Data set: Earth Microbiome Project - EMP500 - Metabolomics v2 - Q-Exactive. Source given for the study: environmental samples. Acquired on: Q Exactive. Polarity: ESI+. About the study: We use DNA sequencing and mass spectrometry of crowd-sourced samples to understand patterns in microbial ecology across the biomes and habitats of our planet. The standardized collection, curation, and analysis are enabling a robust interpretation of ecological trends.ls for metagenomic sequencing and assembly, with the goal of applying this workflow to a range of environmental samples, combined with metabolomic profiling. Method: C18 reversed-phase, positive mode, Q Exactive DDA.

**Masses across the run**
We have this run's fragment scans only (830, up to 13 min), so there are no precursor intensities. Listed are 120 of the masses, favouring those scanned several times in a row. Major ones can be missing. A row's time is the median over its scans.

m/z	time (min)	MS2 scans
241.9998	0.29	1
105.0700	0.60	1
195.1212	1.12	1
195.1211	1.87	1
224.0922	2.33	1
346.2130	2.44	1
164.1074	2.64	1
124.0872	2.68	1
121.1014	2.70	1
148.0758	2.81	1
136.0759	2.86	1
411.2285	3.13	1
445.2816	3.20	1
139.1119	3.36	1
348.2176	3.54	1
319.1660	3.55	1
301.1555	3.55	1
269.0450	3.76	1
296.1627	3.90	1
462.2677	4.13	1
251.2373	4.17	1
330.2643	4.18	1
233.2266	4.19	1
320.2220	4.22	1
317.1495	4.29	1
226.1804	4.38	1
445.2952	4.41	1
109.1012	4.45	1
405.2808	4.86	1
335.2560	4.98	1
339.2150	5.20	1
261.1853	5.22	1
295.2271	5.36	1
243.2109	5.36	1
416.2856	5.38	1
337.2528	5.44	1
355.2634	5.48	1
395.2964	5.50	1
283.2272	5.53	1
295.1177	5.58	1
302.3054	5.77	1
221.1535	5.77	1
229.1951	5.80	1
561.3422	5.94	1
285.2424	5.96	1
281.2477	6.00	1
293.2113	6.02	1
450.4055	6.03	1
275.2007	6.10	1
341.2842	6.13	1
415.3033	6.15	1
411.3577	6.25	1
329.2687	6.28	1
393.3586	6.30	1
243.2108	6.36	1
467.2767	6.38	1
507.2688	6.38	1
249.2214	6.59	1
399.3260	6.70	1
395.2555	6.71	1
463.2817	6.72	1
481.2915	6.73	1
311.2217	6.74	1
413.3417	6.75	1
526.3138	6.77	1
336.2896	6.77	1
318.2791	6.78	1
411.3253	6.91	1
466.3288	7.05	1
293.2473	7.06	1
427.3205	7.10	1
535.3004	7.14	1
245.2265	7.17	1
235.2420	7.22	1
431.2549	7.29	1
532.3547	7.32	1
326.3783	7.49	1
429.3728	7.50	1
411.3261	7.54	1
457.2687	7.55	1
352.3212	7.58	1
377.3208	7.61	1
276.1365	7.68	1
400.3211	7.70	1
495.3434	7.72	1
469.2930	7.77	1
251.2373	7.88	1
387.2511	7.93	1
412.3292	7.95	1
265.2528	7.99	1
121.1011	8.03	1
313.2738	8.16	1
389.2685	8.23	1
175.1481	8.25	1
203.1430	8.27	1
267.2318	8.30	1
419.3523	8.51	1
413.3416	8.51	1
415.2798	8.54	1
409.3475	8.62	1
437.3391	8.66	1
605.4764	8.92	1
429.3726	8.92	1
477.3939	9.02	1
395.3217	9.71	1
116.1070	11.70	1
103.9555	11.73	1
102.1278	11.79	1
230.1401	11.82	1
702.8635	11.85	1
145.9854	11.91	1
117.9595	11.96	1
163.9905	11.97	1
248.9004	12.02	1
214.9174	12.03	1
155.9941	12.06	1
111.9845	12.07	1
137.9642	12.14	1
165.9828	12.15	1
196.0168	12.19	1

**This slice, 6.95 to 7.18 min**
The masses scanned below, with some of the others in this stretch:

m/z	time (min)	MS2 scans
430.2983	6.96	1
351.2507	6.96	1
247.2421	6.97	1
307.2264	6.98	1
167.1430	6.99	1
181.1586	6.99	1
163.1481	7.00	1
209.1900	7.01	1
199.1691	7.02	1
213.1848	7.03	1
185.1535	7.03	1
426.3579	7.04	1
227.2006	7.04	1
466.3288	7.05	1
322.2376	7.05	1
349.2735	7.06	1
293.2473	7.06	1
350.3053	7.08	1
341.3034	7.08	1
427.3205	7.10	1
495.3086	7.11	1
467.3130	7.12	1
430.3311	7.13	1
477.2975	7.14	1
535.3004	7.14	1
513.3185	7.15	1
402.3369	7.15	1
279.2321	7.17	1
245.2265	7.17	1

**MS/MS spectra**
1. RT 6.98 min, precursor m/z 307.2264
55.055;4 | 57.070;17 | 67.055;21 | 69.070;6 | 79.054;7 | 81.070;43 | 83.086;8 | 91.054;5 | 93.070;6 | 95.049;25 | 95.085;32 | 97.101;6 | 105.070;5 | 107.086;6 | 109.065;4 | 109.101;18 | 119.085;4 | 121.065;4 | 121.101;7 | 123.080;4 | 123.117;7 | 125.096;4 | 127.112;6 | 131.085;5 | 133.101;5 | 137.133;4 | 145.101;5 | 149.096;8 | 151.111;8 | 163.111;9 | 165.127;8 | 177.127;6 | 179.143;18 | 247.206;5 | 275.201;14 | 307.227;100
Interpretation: Level 3: related to FA 20:4, with +O -CH2 (+1.9793 Da). 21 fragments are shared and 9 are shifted. That gives C19H30O3 ([M+H]+). The formula is firmer than the structure.
Assigned peaks: 307.227 C19H31O3+ (precursor); 247.206 C17H27O+ (loss of C2H4O2); 179.143 C12H19O+; 177.127 C12H17O+; 165.127 C11H17O+; 163.111 C11H15O+; 151.111 C10H15O+; 149.096 C10H13O+; 145.101 C11H13+; 133.101 C10H13+; 131.085 C10H11+; 125.096 C8H13O+; 123.117 C9H15+; 123.080 C8H11O+; 121.065 C8H9O+; 119.085 C9H11+; 109.101 C8H13+; 109.065 C7H9O+; 107.086 C8H11+; 105.070 C8H9+; 97.101 C7H13+; 95.085 C7H11+; 95.049 C6H7O+; 93.070 C7H9+; 91.054 C7H7+; 83.086 C6H11+; 81.070 C6H9+; 79.054 C6H7+; 69.070 C5H9+; 67.055 C5H7+; 57.070 C4H9+; 55.055 C4H7+

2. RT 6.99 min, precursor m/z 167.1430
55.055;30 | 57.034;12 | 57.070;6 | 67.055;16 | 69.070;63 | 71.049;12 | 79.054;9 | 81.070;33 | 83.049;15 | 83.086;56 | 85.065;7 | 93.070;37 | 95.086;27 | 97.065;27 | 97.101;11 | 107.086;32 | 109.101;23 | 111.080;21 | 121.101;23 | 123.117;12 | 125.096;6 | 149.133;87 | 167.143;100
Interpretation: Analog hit: 12-Hydroxy lauric acid | O=C(O)CCCCCCCCCCCO | [M+H-2H2O]+ | delta -14.0157 | -CH2. 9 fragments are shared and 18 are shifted. Ion formula C11H19O+.
Assigned peaks: 167.143 C11H19O+ (precursor); 149.133 C11H17+ (loss of H2O); 125.096 C8H13O+ (loss of C3H6); 123.117 C9H15+ (loss of C2H4O); 111.080 C7H11O+ (loss of C4H8); 109.101 C8H13+ (loss of C3H6O); 107.086 C8H11+ (loss of C3H8O); 97.101 C7H13+ (loss of C4H6O); 97.065 C6H9O+ (loss of C5H10); 95.086 C7H11+ (loss of C4H8O); 93.070 C7H9+ (loss of C4H10O); 85.065 C5H9O+ (loss of C6H10); 83.086 C6H11+ (loss of C5H8O); 83.049 C5H7O+ (loss of C6H12); 81.070 C6H9+ (loss of C5H10O); 79.054 C6H7+ (loss of C5H12O); 71.049 C4H7O+ (loss of C7H12); 69.070 C5H9+ (loss of C6H10O); 67.055 C5H7+; 57.070 C4H9+; 57.034 C3H5O+; 55.055 C4H7+

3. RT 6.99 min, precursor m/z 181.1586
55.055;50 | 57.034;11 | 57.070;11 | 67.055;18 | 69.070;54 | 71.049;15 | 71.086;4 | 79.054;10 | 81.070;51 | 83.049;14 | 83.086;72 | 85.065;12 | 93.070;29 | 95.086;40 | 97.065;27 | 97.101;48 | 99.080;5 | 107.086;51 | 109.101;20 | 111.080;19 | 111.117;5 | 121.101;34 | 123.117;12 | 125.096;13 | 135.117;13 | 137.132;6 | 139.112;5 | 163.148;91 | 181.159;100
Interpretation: The ion is C12H21O+.
Assigned peaks: 181.159 C12H21O+ (precursor); 163.148 C12H19+ (loss of H2O); 139.112 C9H15O+ (loss of C3H6); 137.132 C10H17+ (loss of C2H4O); 135.117 C10H15+ (loss of C2H6O); 125.096 C8H13O+ (loss of C4H8); 123.117 C9H15+ (loss of C3H6O); 111.117 C8H15+ (loss of C4H6O); 111.080 C7H11O+ (loss of C5H10); 109.101 C8H13+ (loss of C4H8O); 107.086 C8H11+ (loss of C4H10O); 99.080 C6H11O+ (loss of C6H10); 97.101 C7H13+ (loss of C5H8O); 97.065 C6H9O+ (loss of C6H12); 95.086 C7H11+ (loss of C5H10O); 93.070 C7H9+ (loss of C5H12O); 85.065 C5H9O+ (loss of C7H12); 83.086 C6H11+ (loss of C6H10O); 83.049 C5H7O+ (loss of C7H14); 81.070 C6H9+; 79.054 C6H7+; 71.086 C5H11+; 71.049 C4H7O+; 69.070 C5H9+; 67.055 C5H7+; 57.070 C4H9+; 57.034 C3H5O+; 55.055 C4H7+

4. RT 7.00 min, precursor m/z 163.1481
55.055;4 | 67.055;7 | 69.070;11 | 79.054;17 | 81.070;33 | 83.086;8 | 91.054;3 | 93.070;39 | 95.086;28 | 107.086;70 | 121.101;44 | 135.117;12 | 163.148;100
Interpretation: The ion is C12H19+. Possibly formed in the source.
Assigned peaks: 163.148 C12H19+ (precursor); 135.117 C10H15+ (loss of C2H4); 107.086 C8H11+ (loss of C4H8); 95.086 C7H11+ (loss of C5H8); 93.070 C7H9+ (loss of C5H10); 91.054 C7H7+ (loss of C5H12); 83.086 C6H11+ (loss of C6H8); 81.070 C6H9+ (loss of C6H10); 79.054 C6H7+ (loss of C6H12); 69.070 C5H9+ (loss of C7H10); 67.055 C5H7+ (loss of C7H12); 55.055 C4H7+

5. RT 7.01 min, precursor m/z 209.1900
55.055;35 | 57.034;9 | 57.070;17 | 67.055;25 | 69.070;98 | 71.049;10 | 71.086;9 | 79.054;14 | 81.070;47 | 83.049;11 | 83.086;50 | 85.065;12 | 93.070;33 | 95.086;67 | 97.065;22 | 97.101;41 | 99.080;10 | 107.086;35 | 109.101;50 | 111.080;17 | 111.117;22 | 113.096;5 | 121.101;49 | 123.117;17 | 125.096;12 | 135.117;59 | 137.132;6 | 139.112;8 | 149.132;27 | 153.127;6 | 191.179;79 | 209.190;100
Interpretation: The ion is C14H25O+. Likely class: Fatty Acyls.
Assigned peaks: 209.190 C14H25O+ (precursor); 191.179 C14H23+ (loss of H2O); 153.127 C10H17O+ (loss of C4H8); 149.132 C11H17+ (loss of C3H8O); 139.112 C9H15O+ (loss of C5H10); 137.132 C10H17+ (loss of C4H8O); 135.117 C10H15+ (loss of C4H10O); 125.096 C8H13O+ (loss of C6H12); 123.117 C9H15+ (loss of C5H10O); 113.096 C7H13O+ (loss of C7H12); 111.117 C8H15+ (loss of C6H10O); 111.080 C7H11O+ (loss of C7H14); 109.101 C8H13+; 107.086 C8H11+; 99.080 C6H11O+; 97.101 C7H13+; 97.065 C6H9O+; 95.086 C7H11+; 93.070 C7H9+; 85.065 C5H9O+; 83.086 C6H11+; 83.049 C5H7O+; 81.070 C6H9+; 79.054 C6H7+; 71.086 C5H11+; 71.049 C4H7O+; 69.070 C5H9+; 67.055 C5H7+; 57.070 C4H9+; 57.034 C3H5O+; 55.055 C4H7+

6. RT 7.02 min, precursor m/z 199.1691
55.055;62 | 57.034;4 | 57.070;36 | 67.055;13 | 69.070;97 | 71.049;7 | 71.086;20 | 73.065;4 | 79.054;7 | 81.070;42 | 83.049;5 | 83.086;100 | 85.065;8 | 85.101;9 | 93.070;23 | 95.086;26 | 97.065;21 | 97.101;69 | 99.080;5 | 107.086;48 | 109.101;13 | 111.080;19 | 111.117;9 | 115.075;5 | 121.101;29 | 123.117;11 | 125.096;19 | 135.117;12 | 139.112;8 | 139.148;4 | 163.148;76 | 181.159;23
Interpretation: The ion is C12H23O2+.
Assigned peaks: 181.159 C12H21O+ (loss of H2O); 163.148 C12H19+ (loss of 2 H2O); 139.148 C10H19+ (loss of C2H4O2); 139.112 C9H15O+ (loss of C3H8O); 135.117 C10H15+; 125.096 C8H13O+ (loss of C4H10O); 123.117 C9H15+ (loss of C3H8O2); 115.075 C6H11O2+ (loss of C6H12); 111.117 C8H15+ (loss of C4H8O2); 111.080 C7H11O+ (loss of C5H12O); 109.101 C8H13+ (loss of C4H10O2); 107.086 C8H11+; 99.080 C6H11O+; 97.101 C7H13+; 97.065 C6H9O+; 95.086 C7H11+; 93.070 C7H9+; 85.101 C6H13+; 85.065 C5H9O+; 83.086 C6H11+; 83.049 C5H7O+; 81.070 C6H9+; 79.054 C6H7+; 73.065 C4H9O+; 71.086 C5H11+; 71.049 C4H7O+; 69.070 C5H9+; 67.055 C5H7+; 57.070 C4H9+; 57.034 C3H5O+; 55.055 C4H7+

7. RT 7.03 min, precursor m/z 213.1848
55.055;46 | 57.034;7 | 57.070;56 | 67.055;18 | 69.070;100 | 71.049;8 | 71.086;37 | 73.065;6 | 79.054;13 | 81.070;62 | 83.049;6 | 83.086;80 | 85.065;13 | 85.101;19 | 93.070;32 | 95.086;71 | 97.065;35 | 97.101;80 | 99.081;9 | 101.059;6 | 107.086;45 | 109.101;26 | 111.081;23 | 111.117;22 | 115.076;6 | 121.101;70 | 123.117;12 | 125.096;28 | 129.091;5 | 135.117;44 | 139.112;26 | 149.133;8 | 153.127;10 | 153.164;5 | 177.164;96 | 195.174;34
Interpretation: The ion is C13H25O2+.
Chance of each structure: 13-Hydroxytridecanoic acid, O=C(O)CCCCCCCCCCCCO as [M+H-H2O]+ 0.04; delta-Tridecalactone, CCCCCCCCC1CCCC(=O)O1 as [M+H]+ 0.04; 8-hydroxytridecanoic acid, CCCCCC(O)CCCCCCC(=O)O as [M+H-H2O]+ 0.03; not listed 0.89
Assigned peaks: 195.174 C13H23O+ (loss of H2O); 177.164 C13H21+ (loss of 2 H2O); 153.164 C11H21+ (loss of C2H4O2); 153.127 C10H17O+ (loss of C3H8O); 149.133 C11H17+; 139.112 C9H15O+ (loss of C4H10O); 135.117 C10H15+; 129.091 C7H13O2+ (loss of C6H12); 125.096 C8H13O+ (loss of C5H12O); 123.117 C9H15+ (loss of C4H10O2); 115.076 C6H11O2+ (loss of C7H14); 111.117 C8H15+; 111.081 C7H11O+; 109.101 C8H13+; 107.086 C8H11+; 101.059 C5H9O2+; 99.081 C6H11O+; 97.101 C7H13+; 97.065 C6H9O+; 95.086 C7H11+; 93.070 C7H9+; 85.101 C6H13+; 85.065 C5H9O+; 83.086 C6H11+; 83.049 C5H7O+; 81.070 C6H9+; 79.054 C6H7+; 73.065 C4H9O+; 71.086 C5H11+; 71.049 C4H7O+; 69.070 C5H9+; 67.055 C5H7+; 57.070 C4H9+; 57.034 C3H5O+; 55.055 C4H7+

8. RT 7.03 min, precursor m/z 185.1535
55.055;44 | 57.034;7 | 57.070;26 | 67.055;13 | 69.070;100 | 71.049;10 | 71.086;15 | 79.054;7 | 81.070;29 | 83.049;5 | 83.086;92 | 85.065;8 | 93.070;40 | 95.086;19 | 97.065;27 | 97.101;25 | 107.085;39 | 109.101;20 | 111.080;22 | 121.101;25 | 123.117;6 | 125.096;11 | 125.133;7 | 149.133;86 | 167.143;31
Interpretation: [M+H]+ of C11H20O2; probably delta-Undecalactone, CCCCCCC1CCCC(=O)O1 or a near isomer.
Chance of each structure: delta-Undecalactone, CCCCCCC1CCCC(=O)O1 as [M+H]+ 0.25; 11-hydroxyundecanoic acid, O=C(O)CCCCCCCCCCO as [M+H-H2O]+ 0.06; CCCCCCC1(C)CCC(=O)O1 as [M+H]+ 0.04; not listed 0.65
Assigned peaks: 167.143 C11H19O+ (loss of H2O); 149.133 C11H17+ (loss of 2 H2O); 125.133 C9H17+ (loss of C2H4O2); 125.096 C8H13O+ (loss of C3H8O); 123.117 C9H15+ (loss of C2H6O2); 111.080 C7H11O+ (loss of C4H10O); 109.101 C8H13+ (loss of C3H8O2); 107.085 C8H11+; 97.101 C7H13+ (loss of C4H8O2); 97.065 C6H9O+ (loss of C5H12O); 95.086 C7H11+ (loss of C4H10O2); 93.070 C7H9+; 85.065 C5H9O+; 83.086 C6H11+; 83.049 C5H7O+; 81.070 C6H9+; 79.054 C6H7+; 71.086 C5H11+; 71.049 C4H7O+; 69.070 C5H9+; 67.055 C5H7+; 57.070 C4H9+; 57.034 C3H5O+; 55.055 C4H7+

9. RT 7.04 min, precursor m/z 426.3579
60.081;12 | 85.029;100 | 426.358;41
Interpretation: The ion is C25H48NO4+. Likely class: Fatty Acyls.
Assigned peaks: 426.358 C25H48NO4+ (precursor); 85.029 C4H5O2+; 60.081 C3H10N+

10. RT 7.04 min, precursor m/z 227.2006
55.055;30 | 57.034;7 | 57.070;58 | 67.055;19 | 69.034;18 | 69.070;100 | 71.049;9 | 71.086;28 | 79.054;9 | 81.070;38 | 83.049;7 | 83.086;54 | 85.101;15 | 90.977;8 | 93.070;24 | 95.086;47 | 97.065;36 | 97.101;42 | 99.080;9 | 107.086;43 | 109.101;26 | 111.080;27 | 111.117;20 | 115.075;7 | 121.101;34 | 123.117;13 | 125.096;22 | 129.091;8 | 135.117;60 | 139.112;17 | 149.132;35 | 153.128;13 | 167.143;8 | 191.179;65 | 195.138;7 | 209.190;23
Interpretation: The ion is C14H27O2+.
Assigned peaks: 209.190 C14H25O+ (loss of H2O); 191.179 C14H23+ (loss of 2 H2O); 167.143 C11H19O+ (loss of C3H8O); 153.128 C10H17O+ (loss of C4H10O); 149.132 C11H17+; 139.112 C9H15O+ (loss of C5H12O); 129.091 C7H13O2+ (loss of C7H14); 125.096 C8H13O+; 123.117 C9H15+; 115.075 C6H11O2+; 111.117 C8H15+; 111.080 C7H11O+; 109.101 C8H13+; 107.086 C8H11+; 99.080 C6H11O+; 97.101 C7H13+; 97.065 C6H9O+; 95.086 C7H11+; 93.070 C7H9+; 85.101 C6H13+; 83.086 C6H11+; 83.049 C5H7O+; 81.070 C6H9+; 79.054 C6H7+; 71.086 C5H11+; 71.049 C4H7O+; 69.070 C5H9+; 69.034 C4H5O+; 67.055 C5H7+; 57.070 C4H9+; 57.034 C3H5O+; 55.055 C4H7+

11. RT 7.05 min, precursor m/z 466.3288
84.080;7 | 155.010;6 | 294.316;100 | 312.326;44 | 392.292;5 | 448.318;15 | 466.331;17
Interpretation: Likely formula C23H48NO6P ([M+H]+, ion C23H49NO6P+). Likely class: Glycerophospholipids.
Assigned peaks: 466.331 C23H49NO6P+ (precursor); 448.318 C23H47NO5P+ (loss of H2O); 392.292 C20H43NO4P+ (loss of C3H6O2); 312.326 C20H42NO+; 294.316 C20H40N+; 155.010 C3H8O5P+; 84.080 C5H10N+

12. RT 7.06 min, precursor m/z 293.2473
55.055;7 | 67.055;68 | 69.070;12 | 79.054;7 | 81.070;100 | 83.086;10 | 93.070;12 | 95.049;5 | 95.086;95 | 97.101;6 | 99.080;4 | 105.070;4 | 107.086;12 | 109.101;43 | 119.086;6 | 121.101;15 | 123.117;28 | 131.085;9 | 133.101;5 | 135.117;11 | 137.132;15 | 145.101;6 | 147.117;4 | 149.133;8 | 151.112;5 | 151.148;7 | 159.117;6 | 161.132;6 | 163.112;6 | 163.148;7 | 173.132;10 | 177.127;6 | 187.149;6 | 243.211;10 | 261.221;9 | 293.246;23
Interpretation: Tentatively the lipid FA 18:3 methyl ester (C19H32O2, [M+H]+).
Assigned peaks: 293.246 C19H33O2+ (precursor); 261.221 C18H29O+ (loss of CH4O); 243.211 C18H27+; 177.127 C12H17O+; 163.148 C12H19+; 163.112 C11H15O+; 161.132 C12H17+; 159.117 C12H15+; 151.148 C11H19+; 151.112 C10H15O+; 149.133 C11H17+; 147.117 C11H15+; 145.101 C11H13+; 137.132 C10H17+; 135.117 C10H15+; 133.101 C10H13+; 131.085 C10H11+; 123.117 C9H15+; 119.086 C9H11+; 109.101 C8H13+; 107.086 C8H11+; 105.070 C8H9+; 99.080 C6H11O+; 97.101 C7H13+; 95.086 C7H11+; 95.049 C6H7O+; 93.070 C7H9+; 83.086 C6H11+; 81.070 C6H9+; 79.054 C6H7+; 69.070 C5H9+; 67.055 C5H7+; 55.055 C4H7+

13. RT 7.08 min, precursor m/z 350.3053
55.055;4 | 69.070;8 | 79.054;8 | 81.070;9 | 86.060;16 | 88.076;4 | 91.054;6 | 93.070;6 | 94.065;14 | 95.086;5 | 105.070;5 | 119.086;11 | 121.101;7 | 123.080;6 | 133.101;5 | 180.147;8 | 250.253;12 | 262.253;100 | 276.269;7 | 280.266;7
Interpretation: Likely the lipid Cer 22:2;O2 (C22H41NO3, [M+H-H2O]+).
Assigned peaks: 276.269 C19H34N+ (loss of C3H6O2); 262.253 C18H32N+ (loss of C4H8O2); 250.253 C17H32N+; 133.101 C10H13+; 123.080 C8H11O+; 119.086 C9H11+; 105.070 C8H9+; 95.086 C7H11+; 94.065 C6H8N+; 93.070 C7H9+; 91.054 C7H7+; 88.076 C4H10NO+; 86.060 C4H8NO+; 81.070 C6H9+; 79.054 C6H7+; 69.070 C5H9+; 55.055 C4H7+

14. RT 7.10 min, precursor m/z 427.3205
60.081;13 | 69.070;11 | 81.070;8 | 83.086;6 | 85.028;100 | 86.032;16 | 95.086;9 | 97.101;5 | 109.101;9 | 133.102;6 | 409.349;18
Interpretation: Best ion formula, uncertain: C28H43O3+.
Assigned peaks: 133.102 C10H13+; 109.101 C8H13+; 97.101 C7H13+; 95.086 C7H11+; 85.028 C4H5O2+; 83.086 C6H11+; 81.070 C6H9+; 69.070 C5H9+

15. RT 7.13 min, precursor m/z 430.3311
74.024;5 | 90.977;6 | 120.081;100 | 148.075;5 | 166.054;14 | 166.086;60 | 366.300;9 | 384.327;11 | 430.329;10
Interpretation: Tentatively the lipid FA 18:1 amide of phenylalanine (C27H43NO3, [M+H]+).
Assigned peaks: 430.329 C27H44NO3+ (precursor); 384.327 C26H42NO+ (loss of CH2O2); 366.300 C22H40NO3+ (loss of C5H4); 166.086 C9H12NO2+; 148.075 C9H10NO+; 120.081 C8H10N+; 74.024 C2H4NO2+

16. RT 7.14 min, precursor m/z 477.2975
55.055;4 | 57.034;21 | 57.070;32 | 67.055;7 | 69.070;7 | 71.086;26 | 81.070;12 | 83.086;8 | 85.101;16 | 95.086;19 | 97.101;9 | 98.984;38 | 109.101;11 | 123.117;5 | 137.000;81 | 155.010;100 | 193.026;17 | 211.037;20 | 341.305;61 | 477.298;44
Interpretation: Best ion formula, uncertain: C24H46O7P+. Another ion of the same compound would help confirm this.
Assigned peaks: 477.298 C24H46O7P+ (precursor); 341.305 C21H41O3+; 211.037 C6H12O6P+; 193.026 C6H10O5P+; 155.010 C3H8O5P+; 137.000 C3H6O4P+; 123.117 C9H15+; 109.101 C8H13+; 98.984 H4O4P+; 97.101 C7H13+; 95.086 C7H11+; 85.101 C6H13+; 83.086 C6H11+; 81.070 C6H9+; 71.086 C5H11+; 69.070 C5H9+; 67.055 C5H7+; 57.070 C4H9+; 57.034 C3H5O+; 55.055 C4H7+

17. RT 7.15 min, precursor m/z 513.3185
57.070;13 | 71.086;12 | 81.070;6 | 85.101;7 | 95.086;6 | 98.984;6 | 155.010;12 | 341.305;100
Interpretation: Likely the lipid LPG 18:0 (C24H49O9P, [M+H]+).
Assigned peaks: 341.305 C21H41O3+; 155.010 C3H8O5P+; 98.984 H4O4P+; 95.086 C7H11+; 85.101 C6H13+; 81.070 C6H9+; 71.086 C5H11+; 57.070 C4H9+

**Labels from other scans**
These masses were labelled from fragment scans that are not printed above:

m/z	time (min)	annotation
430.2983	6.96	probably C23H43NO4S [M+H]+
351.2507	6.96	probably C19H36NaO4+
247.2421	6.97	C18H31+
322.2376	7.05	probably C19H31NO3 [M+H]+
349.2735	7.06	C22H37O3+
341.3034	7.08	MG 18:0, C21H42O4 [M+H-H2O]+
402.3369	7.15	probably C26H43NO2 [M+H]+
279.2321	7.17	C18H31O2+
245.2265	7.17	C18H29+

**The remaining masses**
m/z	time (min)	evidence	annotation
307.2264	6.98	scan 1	probably C19H30O3 [M+H]+
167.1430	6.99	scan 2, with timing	probably [M+H-H2O]+ of the molecule that gives 185.1535 (likely delta-Undecalactone or an isomer)
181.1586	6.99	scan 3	C12H21O+
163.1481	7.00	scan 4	C12H19+
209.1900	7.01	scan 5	C14H25O+
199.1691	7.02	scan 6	C12H23O2+
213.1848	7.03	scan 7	C13H25O2+
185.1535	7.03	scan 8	likely delta-Undecalactone or an isomer, C11H20O2 [M+H]+
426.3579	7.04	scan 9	C25H48NO4+
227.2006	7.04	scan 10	C14H27O2+
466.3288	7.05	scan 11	probably C23H48NO6P [M+H]+
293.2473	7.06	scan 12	tentatively FA 18:3 methyl ester, C19H32O2 [M+H]+
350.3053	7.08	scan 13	likely Cer 22:2;O2, C22H41NO3 [M+H-H2O]+
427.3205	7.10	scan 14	tentatively C28H43O3+
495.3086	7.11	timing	probably [M+H-H2O]+ of the molecule that gives 513.3185 (likely LPG 18:0)
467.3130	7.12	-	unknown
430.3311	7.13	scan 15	tentatively FA 18:1 amide of phenylalanine, C27H43NO3 [M+H]+
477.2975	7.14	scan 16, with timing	probably [M+H-2H2O]+ of the molecule that gives 513.3185 (likely LPG 18:0)
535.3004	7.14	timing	probably [M+Na]+ of the molecule that gives 513.3185 (likely LPG 18:0)
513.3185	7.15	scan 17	likely LPG 18:0, C24H49O9P [M+H]+

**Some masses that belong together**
- At 7.03 min, 2 masses probably come from one molecule, likely delta-Undecalactone or an isomer (C11H20O2): 185.1535 [M+H]+ and 167.1430 [M+H-H2O]+.
- At 7.15 min, 4 masses probably come from one molecule, likely LPG 18:0 (C24H49O9P): 513.3185 [M+H]+, 535.3004 [M+Na]+, 495.3086 [M+H-H2O]+ and 477.2975 [M+H-2H2O]+.